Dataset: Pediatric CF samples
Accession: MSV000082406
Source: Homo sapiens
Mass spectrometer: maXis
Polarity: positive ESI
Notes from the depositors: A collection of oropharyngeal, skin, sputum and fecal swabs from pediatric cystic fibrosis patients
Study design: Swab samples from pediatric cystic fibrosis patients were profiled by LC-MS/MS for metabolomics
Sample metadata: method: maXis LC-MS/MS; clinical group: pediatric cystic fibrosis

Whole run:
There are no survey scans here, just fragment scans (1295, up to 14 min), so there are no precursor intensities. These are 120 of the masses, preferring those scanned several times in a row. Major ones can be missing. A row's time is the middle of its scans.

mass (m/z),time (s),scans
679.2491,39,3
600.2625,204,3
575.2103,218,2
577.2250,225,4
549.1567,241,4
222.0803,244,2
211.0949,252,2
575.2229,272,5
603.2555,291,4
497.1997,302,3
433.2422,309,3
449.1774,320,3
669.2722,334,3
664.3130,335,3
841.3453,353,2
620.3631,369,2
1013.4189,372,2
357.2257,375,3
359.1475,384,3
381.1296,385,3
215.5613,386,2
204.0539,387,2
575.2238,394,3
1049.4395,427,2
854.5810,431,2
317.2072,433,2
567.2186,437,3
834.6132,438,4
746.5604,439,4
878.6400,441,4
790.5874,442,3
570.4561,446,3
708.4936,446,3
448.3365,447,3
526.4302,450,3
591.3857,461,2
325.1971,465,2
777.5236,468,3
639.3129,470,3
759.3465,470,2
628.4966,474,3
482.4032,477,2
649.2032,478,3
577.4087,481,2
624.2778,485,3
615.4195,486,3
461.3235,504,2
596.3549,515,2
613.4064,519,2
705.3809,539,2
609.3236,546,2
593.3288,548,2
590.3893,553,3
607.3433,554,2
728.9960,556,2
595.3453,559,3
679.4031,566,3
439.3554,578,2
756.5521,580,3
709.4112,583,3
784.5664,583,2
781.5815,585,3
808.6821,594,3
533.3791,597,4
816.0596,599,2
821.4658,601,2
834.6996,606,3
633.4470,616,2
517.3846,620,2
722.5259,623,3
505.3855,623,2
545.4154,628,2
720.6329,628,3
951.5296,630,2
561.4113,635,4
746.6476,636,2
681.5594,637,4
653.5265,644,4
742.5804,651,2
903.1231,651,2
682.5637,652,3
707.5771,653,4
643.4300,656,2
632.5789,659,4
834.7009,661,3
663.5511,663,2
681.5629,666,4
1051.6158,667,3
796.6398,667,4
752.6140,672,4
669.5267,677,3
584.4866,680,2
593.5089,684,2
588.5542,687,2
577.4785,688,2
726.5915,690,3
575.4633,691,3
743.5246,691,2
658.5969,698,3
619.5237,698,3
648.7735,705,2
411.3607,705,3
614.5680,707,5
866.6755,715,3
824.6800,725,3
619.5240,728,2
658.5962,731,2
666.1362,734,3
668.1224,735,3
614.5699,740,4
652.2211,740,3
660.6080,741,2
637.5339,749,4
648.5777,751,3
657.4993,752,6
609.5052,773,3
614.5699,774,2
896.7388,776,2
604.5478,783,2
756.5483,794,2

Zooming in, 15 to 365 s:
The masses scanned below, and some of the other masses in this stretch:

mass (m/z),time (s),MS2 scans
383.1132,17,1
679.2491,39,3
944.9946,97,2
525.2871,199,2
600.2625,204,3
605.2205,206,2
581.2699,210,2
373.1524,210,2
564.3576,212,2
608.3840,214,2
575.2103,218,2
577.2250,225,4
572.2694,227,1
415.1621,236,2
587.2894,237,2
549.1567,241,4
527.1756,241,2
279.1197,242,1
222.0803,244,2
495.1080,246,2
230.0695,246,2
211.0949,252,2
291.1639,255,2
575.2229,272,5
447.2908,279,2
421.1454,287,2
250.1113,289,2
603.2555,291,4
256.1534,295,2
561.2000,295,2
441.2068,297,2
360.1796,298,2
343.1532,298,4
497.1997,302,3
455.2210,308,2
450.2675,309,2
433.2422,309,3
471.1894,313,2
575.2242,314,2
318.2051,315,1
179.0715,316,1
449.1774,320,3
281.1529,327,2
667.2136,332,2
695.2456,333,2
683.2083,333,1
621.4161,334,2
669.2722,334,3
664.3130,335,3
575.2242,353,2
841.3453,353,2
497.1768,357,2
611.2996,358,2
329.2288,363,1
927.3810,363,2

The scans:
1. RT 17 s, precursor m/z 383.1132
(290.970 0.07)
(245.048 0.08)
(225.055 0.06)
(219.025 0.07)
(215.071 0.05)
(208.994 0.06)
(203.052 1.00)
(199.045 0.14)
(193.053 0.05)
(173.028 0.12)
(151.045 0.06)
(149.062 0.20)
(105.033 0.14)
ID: Tentative composition C12H24NaO12+. Another ion of the same compound would help confirm this. Estimated probability 0.70.
Annotated peaks: m/z 203.052 C6H12NaO6+; m/z 199.045 C5H11O8+; m/z 105.033 C7H5O+

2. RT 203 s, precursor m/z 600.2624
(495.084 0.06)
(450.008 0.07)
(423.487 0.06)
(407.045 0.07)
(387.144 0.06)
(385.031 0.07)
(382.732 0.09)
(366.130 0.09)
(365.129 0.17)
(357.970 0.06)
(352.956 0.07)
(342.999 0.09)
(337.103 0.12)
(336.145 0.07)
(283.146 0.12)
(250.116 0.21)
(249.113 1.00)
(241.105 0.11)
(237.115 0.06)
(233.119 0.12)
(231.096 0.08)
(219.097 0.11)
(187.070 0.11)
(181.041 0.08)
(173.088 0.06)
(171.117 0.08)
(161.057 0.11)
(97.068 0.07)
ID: Composition C28H42NO13+; not identified further. Estimated probability 0.99. Likely class: Lignan glycosides.
Annotated peaks: m/z 365.129 C11H25O13+; m/z 336.145 C17H22NO6+; m/z 283.146 C22H19+; m/z 249.113 C17H15NO+•; m/z 241.105 C12H17O5+; m/z 233.119 C17H15N+•; m/z 171.117 C13H15+

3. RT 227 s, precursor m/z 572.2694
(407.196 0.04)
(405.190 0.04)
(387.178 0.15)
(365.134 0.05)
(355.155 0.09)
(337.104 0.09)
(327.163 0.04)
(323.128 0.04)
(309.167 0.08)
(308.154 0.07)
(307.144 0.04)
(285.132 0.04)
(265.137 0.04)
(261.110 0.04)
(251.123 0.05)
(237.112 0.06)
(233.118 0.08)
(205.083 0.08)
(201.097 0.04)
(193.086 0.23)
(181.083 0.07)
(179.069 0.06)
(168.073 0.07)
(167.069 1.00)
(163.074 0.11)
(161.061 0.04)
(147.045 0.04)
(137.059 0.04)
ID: Likely formula C27H38O12 ([M+NH4]+, ion C27H42NO12+). Estimated probability 0.92.
Candidates for C27H38O12 [M+NH4]+, with the chance of each: Ssioriside, COc1cc(CC(CO)C(COC2OCC(O)C(O)C2O)Cc2cc(OC)c(O)c(OC)c2)cc(OC)c1O (0.44); not listed (0.56)
Annotated peaks: m/z 405.190 C22H29O7+; m/z 327.163 C13H27O9+; m/z 285.132 C14H21O6+; m/z 237.112 C13H17O4+; m/z 233.118 C14H17O3+; m/z 193.086 C11H13O3+; m/z 179.069 C10H11O3+; m/z 167.069 C9H11O3+; m/z 163.074 C10H11O2+; m/z 147.045 C9H7O2+

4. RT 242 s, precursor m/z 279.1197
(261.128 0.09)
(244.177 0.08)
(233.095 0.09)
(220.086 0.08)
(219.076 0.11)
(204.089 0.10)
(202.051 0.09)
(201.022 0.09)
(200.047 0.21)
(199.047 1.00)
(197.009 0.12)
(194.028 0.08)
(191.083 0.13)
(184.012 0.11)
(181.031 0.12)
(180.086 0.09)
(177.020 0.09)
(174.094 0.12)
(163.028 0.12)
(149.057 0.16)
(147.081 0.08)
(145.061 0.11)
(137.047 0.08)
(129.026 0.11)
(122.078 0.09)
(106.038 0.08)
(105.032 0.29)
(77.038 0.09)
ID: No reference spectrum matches. No confident formula. Precursor loses C2H5NO2 to 204.089. By mass alone: 77.038 C6H5+.

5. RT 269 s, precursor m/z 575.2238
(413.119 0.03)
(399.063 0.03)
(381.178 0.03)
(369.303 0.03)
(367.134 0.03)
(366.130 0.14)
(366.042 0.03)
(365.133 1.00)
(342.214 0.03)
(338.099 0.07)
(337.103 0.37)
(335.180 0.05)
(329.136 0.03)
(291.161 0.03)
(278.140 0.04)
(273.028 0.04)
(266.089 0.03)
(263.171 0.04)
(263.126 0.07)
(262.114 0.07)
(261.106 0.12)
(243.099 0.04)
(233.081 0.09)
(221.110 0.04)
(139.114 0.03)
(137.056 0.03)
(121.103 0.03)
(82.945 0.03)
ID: Tentative composition C31H36NaO9+. This scan alone may not settle the call.

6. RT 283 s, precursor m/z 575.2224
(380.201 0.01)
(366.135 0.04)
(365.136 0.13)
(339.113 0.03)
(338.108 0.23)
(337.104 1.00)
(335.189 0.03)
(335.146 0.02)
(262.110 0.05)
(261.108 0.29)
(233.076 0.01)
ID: Tentative composition C31H36NaO9+. Estimated probability 0.60.
Annotated peaks: m/z 337.104 C18H18NaO5+; m/z 261.108 C13H18NaO4+

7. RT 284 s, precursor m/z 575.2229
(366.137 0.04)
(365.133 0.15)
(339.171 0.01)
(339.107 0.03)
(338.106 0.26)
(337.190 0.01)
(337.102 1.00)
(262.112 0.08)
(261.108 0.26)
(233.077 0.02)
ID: Tentative composition C31H36NaO9+. Estimated probability 0.60.
Annotated peaks: m/z 337.102 C18H18NaO5+; m/z 261.108 C13H18NaO4+

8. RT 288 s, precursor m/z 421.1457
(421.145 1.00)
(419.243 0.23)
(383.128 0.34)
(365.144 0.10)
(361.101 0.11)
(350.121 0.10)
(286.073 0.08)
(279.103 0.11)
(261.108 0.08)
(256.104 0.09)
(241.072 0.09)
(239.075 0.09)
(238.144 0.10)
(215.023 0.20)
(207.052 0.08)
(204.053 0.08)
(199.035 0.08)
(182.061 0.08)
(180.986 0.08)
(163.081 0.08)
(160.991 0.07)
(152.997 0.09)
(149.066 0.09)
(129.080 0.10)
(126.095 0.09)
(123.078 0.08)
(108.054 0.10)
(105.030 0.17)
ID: Tentative composition C19H26NaO9+. This scan alone may not settle the call.

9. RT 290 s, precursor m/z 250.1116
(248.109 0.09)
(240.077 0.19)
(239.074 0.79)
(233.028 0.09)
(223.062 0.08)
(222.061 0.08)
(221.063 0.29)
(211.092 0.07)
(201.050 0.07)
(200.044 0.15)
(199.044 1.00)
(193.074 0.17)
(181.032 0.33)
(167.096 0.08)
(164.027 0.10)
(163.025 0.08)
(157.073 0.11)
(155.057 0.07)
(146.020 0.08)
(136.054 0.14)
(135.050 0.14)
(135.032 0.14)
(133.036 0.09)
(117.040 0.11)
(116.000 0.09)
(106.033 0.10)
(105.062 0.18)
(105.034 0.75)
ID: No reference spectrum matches. No confident formula.

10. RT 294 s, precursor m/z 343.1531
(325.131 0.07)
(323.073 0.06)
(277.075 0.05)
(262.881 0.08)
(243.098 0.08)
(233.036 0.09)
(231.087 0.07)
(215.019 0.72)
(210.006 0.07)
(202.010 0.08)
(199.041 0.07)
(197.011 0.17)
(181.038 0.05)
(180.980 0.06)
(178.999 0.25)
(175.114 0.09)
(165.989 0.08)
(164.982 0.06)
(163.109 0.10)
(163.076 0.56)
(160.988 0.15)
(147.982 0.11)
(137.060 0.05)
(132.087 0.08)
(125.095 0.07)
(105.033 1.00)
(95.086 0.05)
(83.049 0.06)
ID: [M+H]+ of C20H22O5; a weak lead is Di(propylene glycol) dibenzoate, CC(COCC(C)OC(=O)c1ccccc1)OC(=O)c1ccccc1 or something close to it. Estimated probability 0.64. Likely class: Benzene and substituted derivatives.
Candidates for C20H22O5 [M+H]+, with the chance of each: Di(propylene glycol) dibenzoate, CC(COCC(C)OC(=O)c1ccccc1)OC(=O)c1ccccc1 (0.43); 3-(2-benzoyloxypropoxy)propyl benzoate, CC(COCCCOC(=O)c1ccccc1)OC(=O)c1ccccc1 (0.13); 3-(3-benzoyloxypropoxy)propyl benzoate, O=C(OCCCOCCCOC(=O)c1ccccc1)c1ccccc1 (0.09); 2-(2-benzoyloxypropoxy)propyl benzoate, CC(COC(=O)c1ccccc1)OCC(C)OC(=O)c1ccccc1 (0.08); not listed (0.27)
Annotated peaks: m/z 163.076 C10H11O2+; m/z 137.060 C8H9O2+; m/z 105.033 C7H5O+; m/z 95.086 C7H11+; m/z 83.049 C5H7O+

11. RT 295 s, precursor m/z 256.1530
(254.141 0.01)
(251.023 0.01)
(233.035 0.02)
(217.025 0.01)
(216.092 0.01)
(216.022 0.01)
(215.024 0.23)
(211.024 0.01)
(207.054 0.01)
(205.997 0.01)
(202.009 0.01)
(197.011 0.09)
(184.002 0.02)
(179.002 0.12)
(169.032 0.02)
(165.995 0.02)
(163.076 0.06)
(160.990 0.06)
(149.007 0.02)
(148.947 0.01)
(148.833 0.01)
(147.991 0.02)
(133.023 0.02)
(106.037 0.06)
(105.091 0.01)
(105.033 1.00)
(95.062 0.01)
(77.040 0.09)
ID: Likely formula C13H18O4 ([M+NH4]+, ion C13H22NO4+). Estimated probability 0.77. Likely class: Benzene and substituted derivatives.
Annotated peaks: m/z 105.033 C7H5O+

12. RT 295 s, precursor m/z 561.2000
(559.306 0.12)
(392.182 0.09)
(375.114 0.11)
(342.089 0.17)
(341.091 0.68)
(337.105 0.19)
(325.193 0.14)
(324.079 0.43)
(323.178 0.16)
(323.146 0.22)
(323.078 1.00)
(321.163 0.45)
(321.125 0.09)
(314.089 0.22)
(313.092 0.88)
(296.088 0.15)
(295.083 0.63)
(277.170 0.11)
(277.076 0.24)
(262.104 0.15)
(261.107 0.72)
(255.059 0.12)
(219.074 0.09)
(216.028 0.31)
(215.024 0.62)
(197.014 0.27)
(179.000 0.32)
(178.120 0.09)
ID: Tentative composition C29H29F4N2O5+. This scan alone may not settle the call. Estimated probability 0.73.
Candidates for C29H28F4N2O5 [M+H]+, with the chance of each: COCCCOC(=O)Cc1ccc(C)cc1OCc1cc(-c2ccnc(CN)c2F)c2occ(C(F)(F)F)c2c1 (0.19); not listed (0.81)
Annotated peaks: m/z 342.089 C20H12F4N+; m/z 262.104 C12H15F3NO2+; m/z 219.074 C9H10F3N2O+

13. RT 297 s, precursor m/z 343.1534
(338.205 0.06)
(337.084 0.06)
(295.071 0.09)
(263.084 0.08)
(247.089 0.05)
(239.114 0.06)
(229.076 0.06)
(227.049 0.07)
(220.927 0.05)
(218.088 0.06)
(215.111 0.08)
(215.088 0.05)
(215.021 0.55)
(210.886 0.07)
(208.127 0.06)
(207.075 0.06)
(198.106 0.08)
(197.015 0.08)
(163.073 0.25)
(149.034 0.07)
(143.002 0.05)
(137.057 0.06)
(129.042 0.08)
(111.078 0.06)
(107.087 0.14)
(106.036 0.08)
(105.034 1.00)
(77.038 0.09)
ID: [M+H]+ of C20H22O5; a weak lead is Di(propylene glycol) dibenzoate, CC(COCC(C)OC(=O)c1ccccc1)OC(=O)c1ccccc1 or something close to it. Estimated probability 0.57.
Candidates for C20H22O5 [M+H]+, with the chance of each: Di(propylene glycol) dibenzoate, CC(COCC(C)OC(=O)c1ccccc1)OC(=O)c1ccccc1 (0.21); 3-(3-benzoyloxypropoxy)propyl benzoate, O=C(OCCCOCCCOC(=O)c1ccccc1)c1ccccc1 (0.08); 2-(2-benzoyloxypropoxy)propyl benzoate, CC(COC(=O)c1ccccc1)OCC(C)OC(=O)c1ccccc1 (0.05); not listed (0.66)
Annotated peaks: m/z 105.034 C7H5O+; m/z 77.038 C6H5+

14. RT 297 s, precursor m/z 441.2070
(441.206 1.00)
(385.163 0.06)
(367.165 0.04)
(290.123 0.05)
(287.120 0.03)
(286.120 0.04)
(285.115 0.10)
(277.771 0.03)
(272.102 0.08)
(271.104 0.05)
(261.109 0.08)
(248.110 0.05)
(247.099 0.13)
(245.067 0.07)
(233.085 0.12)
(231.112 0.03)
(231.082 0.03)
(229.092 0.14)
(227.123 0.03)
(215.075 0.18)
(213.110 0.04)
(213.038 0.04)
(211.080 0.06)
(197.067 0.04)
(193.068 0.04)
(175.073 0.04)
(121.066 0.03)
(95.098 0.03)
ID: Tentative composition C20H34NaO9+. Another ion of the same compound would help confirm this.

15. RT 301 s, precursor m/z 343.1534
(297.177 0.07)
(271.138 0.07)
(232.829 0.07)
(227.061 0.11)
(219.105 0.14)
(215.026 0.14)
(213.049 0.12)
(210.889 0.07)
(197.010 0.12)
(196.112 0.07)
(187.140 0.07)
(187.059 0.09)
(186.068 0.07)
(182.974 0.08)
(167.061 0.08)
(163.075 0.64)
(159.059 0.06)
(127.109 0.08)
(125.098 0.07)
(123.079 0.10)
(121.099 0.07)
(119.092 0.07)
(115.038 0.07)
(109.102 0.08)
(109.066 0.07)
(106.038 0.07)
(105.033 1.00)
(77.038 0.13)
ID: [M+H]+ of C20H22O5; probably Di(propylene glycol) dibenzoate, CC(COCC(C)OC(=O)c1ccccc1)OC(=O)c1ccccc1 or a near isomer. Estimated probability 0.74. Likely class: Benzene and substituted derivatives.
Candidates for C20H22O5 [M+H]+, with the chance of each: Di(propylene glycol) dibenzoate, CC(COCC(C)OC(=O)c1ccccc1)OC(=O)c1ccccc1 (0.43); 3-(2-benzoyloxypropoxy)propyl benzoate, CC(COCCCOC(=O)c1ccccc1)OC(=O)c1ccccc1 (0.12); 2-(2-benzoyloxypropoxy)propyl benzoate, CC(COC(=O)c1ccccc1)OCC(C)OC(=O)c1ccccc1 (0.09); not listed (0.36)
Annotated peaks: m/z 187.059 C8H11O5+; m/z 163.075 C10H11O2+; m/z 115.038 C5H7O3+; m/z 105.033 C7H5O+; m/z 77.038 C6H5+

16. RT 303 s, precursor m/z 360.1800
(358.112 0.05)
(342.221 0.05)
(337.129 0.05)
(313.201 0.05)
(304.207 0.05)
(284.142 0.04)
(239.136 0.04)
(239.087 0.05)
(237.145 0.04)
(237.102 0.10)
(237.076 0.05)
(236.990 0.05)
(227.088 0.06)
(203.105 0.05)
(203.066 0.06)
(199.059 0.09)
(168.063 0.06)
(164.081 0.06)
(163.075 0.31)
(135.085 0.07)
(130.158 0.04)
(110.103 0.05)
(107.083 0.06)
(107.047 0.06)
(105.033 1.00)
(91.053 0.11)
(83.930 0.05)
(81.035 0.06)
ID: Tentative composition C20H26NO5+. Estimated probability 0.81.
Annotated peaks: m/z 237.076 C12H13O5+; m/z 203.105 C13H15O2+; m/z 199.059 C9H11O5+; m/z 163.075 C10H11O2+; m/z 105.033 C7H5O+

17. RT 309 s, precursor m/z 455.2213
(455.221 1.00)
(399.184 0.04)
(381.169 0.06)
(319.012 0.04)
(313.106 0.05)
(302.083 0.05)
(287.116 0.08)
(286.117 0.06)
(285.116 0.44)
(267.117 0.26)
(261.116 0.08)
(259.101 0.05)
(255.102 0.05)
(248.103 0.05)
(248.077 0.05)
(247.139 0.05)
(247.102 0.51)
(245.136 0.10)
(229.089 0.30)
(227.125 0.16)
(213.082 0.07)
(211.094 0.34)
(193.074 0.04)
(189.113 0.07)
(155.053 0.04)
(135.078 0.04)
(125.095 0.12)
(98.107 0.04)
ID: Composition C21H36NaO9+; not identified further. Another ion of the same compound would help confirm this.

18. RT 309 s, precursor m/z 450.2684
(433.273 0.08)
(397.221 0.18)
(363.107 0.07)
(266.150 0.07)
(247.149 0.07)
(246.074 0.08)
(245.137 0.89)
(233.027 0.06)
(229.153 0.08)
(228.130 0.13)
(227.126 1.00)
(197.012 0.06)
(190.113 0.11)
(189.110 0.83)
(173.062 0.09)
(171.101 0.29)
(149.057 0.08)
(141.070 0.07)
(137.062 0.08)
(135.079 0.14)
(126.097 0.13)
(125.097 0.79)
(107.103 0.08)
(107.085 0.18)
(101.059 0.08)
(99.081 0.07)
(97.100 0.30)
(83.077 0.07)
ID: Tentative composition C21H40NO9+.
Annotated peaks: m/z 397.221 C21H33O7+; m/z 246.074 C13H12NO4+; m/z 245.137 C12H21O5+; m/z 227.126 C12H19O4+; m/z 171.101 C9H15O3+; m/z 141.070 C11H9+; m/z 135.079 C9H11O+; m/z 125.097 C8H13O+; m/z 107.085 C8H11+; m/z 101.059 C5H9O2+

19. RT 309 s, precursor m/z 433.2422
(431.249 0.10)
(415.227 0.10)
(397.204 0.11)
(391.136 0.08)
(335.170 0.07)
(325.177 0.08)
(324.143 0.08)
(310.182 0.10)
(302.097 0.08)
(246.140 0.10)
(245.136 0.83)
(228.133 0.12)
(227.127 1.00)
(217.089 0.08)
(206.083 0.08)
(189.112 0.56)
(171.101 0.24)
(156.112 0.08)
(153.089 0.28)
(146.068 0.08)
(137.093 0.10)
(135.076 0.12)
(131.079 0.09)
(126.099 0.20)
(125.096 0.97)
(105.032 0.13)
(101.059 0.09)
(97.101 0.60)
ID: Tentative composition C21H37O9+.
Annotated peaks: m/z 335.170 C15H27O8+; m/z 227.127 C12H19O4+; m/z 189.112 C9H17O4+; m/z 171.101 C9H15O3+; m/z 125.096 C8H13O+; m/z 105.032 C7H5O+; m/z 101.059 C5H9O2+; m/z 97.101 C7H13+

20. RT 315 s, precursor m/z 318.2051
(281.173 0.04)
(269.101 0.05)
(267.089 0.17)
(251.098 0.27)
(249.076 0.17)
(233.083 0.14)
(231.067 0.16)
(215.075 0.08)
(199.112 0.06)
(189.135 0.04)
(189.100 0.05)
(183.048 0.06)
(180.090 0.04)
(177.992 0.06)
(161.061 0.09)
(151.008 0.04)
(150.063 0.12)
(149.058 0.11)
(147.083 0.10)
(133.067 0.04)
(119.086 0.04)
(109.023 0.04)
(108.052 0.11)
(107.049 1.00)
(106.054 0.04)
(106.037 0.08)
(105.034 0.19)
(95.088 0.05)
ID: Tentative composition C19H28NO3+. Estimated probability 0.63.
Annotated peaks: m/z 199.112 C14H15O+; m/z 149.058 C9H9O2+; m/z 119.086 C9H11+; m/z 107.049 C7H7O+; m/z 105.034 C7H5O+

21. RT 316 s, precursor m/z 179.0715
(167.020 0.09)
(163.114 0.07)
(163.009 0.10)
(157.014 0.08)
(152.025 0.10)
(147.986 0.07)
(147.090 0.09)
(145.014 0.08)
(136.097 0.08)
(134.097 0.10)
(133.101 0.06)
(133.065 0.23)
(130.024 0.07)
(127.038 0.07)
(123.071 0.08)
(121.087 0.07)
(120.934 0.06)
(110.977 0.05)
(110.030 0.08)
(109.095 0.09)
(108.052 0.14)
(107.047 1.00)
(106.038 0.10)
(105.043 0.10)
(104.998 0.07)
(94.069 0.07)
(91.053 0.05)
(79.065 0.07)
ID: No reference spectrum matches. No confident formula.

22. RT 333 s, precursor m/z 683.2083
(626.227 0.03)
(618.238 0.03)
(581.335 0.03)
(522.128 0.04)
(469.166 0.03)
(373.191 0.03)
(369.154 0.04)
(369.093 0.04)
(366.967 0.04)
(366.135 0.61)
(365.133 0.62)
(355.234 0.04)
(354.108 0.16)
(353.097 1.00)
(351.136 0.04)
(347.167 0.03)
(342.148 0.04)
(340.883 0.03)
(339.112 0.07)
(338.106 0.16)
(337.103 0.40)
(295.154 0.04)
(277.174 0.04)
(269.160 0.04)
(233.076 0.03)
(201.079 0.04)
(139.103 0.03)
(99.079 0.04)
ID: Composition C36H36NaO12+; not identified further. Estimated probability 0.94.
Annotated peaks: m/z 369.154 C18H25O8+; m/z 354.108 C20H18O6+•; m/z 337.103 C18H18NaO5+

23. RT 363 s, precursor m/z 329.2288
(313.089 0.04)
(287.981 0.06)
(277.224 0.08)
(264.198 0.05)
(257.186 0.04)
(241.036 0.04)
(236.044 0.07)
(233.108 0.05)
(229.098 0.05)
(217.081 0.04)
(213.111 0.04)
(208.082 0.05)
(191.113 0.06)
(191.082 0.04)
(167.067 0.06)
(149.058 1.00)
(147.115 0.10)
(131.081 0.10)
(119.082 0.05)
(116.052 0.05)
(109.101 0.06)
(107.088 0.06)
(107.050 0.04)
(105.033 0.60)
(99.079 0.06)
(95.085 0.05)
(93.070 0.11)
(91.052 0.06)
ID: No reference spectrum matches. No confident formula. By mass alone: 109.101 C8H13+, 95.085 C7H11+, 93.070 C7H9+.

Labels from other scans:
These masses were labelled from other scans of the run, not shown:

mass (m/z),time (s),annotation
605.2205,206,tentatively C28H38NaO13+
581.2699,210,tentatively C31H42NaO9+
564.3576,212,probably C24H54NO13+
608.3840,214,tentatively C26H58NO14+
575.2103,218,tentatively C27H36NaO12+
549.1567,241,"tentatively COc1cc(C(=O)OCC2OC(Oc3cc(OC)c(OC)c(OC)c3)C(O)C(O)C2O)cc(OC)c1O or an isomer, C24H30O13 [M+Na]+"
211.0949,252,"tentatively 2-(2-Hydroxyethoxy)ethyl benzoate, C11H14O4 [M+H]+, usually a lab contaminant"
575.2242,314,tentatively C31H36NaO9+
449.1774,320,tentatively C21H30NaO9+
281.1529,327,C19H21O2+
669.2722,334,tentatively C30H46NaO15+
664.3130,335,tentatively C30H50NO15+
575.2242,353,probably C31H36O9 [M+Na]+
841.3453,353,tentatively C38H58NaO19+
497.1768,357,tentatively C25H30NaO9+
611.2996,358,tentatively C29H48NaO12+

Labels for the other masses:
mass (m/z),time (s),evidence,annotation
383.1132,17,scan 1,tentatively C12H24NaO12+
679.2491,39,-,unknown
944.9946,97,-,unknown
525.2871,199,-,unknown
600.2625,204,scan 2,C28H42NO13+
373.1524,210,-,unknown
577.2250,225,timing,probably [M+Na]+ of the molecule that gives 572.2694 (C27H38O12)
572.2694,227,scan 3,probably C27H38O12 [M+NH4]+
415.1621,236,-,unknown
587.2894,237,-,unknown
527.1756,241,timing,probably [M+H]+ of the molecule that gives 549.1567 (C24H30O13)
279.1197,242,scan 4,unknown
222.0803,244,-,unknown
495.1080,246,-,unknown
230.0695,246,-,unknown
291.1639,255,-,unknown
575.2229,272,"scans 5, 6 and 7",tentatively C31H36NaO9+
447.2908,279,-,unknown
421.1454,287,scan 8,tentatively C19H26NaO9+
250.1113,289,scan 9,unknown
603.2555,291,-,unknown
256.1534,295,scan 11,probably C13H18O4 [M+NH4]+
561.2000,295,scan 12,tentatively C29H29F4N2O5+
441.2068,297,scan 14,tentatively C20H34NaO9+
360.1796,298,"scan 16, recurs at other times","tentatively C20H26NO5+ (perhaps background, or a peak's tail)"
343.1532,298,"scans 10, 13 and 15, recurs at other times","likely Di(propylene glycol) dibenzoate or an isomer, C20H22O5 [M+H]+, usually a lab contaminant (perhaps background, or a peak's tail)"
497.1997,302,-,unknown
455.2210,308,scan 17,probably C21H36NaO9+
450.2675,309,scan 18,tentatively C21H40NO9+
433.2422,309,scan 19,tentatively C21H37O9+
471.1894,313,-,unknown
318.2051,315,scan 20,tentatively C19H28NO3+
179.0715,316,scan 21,unknown
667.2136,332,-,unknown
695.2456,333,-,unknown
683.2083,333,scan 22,C36H36NaO12+
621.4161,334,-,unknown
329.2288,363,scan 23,unknown
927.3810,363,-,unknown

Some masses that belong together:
- At 227 s, 2 masses probably come from one molecule, C27H38O12: 572.2694 [M+NH4]+ and 577.2250 [M+Na]+.
- At 241 s, 2 masses probably come from one molecule, tentatively COc1cc(C(=O)OCC2OC(Oc3cc(OC)c(OC)c(OC)c3)C(O)C(O)C2O)cc(OC)c1O or an isomer (C24H30O13): 549.1567 [M+Na]+ and 527.1756 [M+H]+.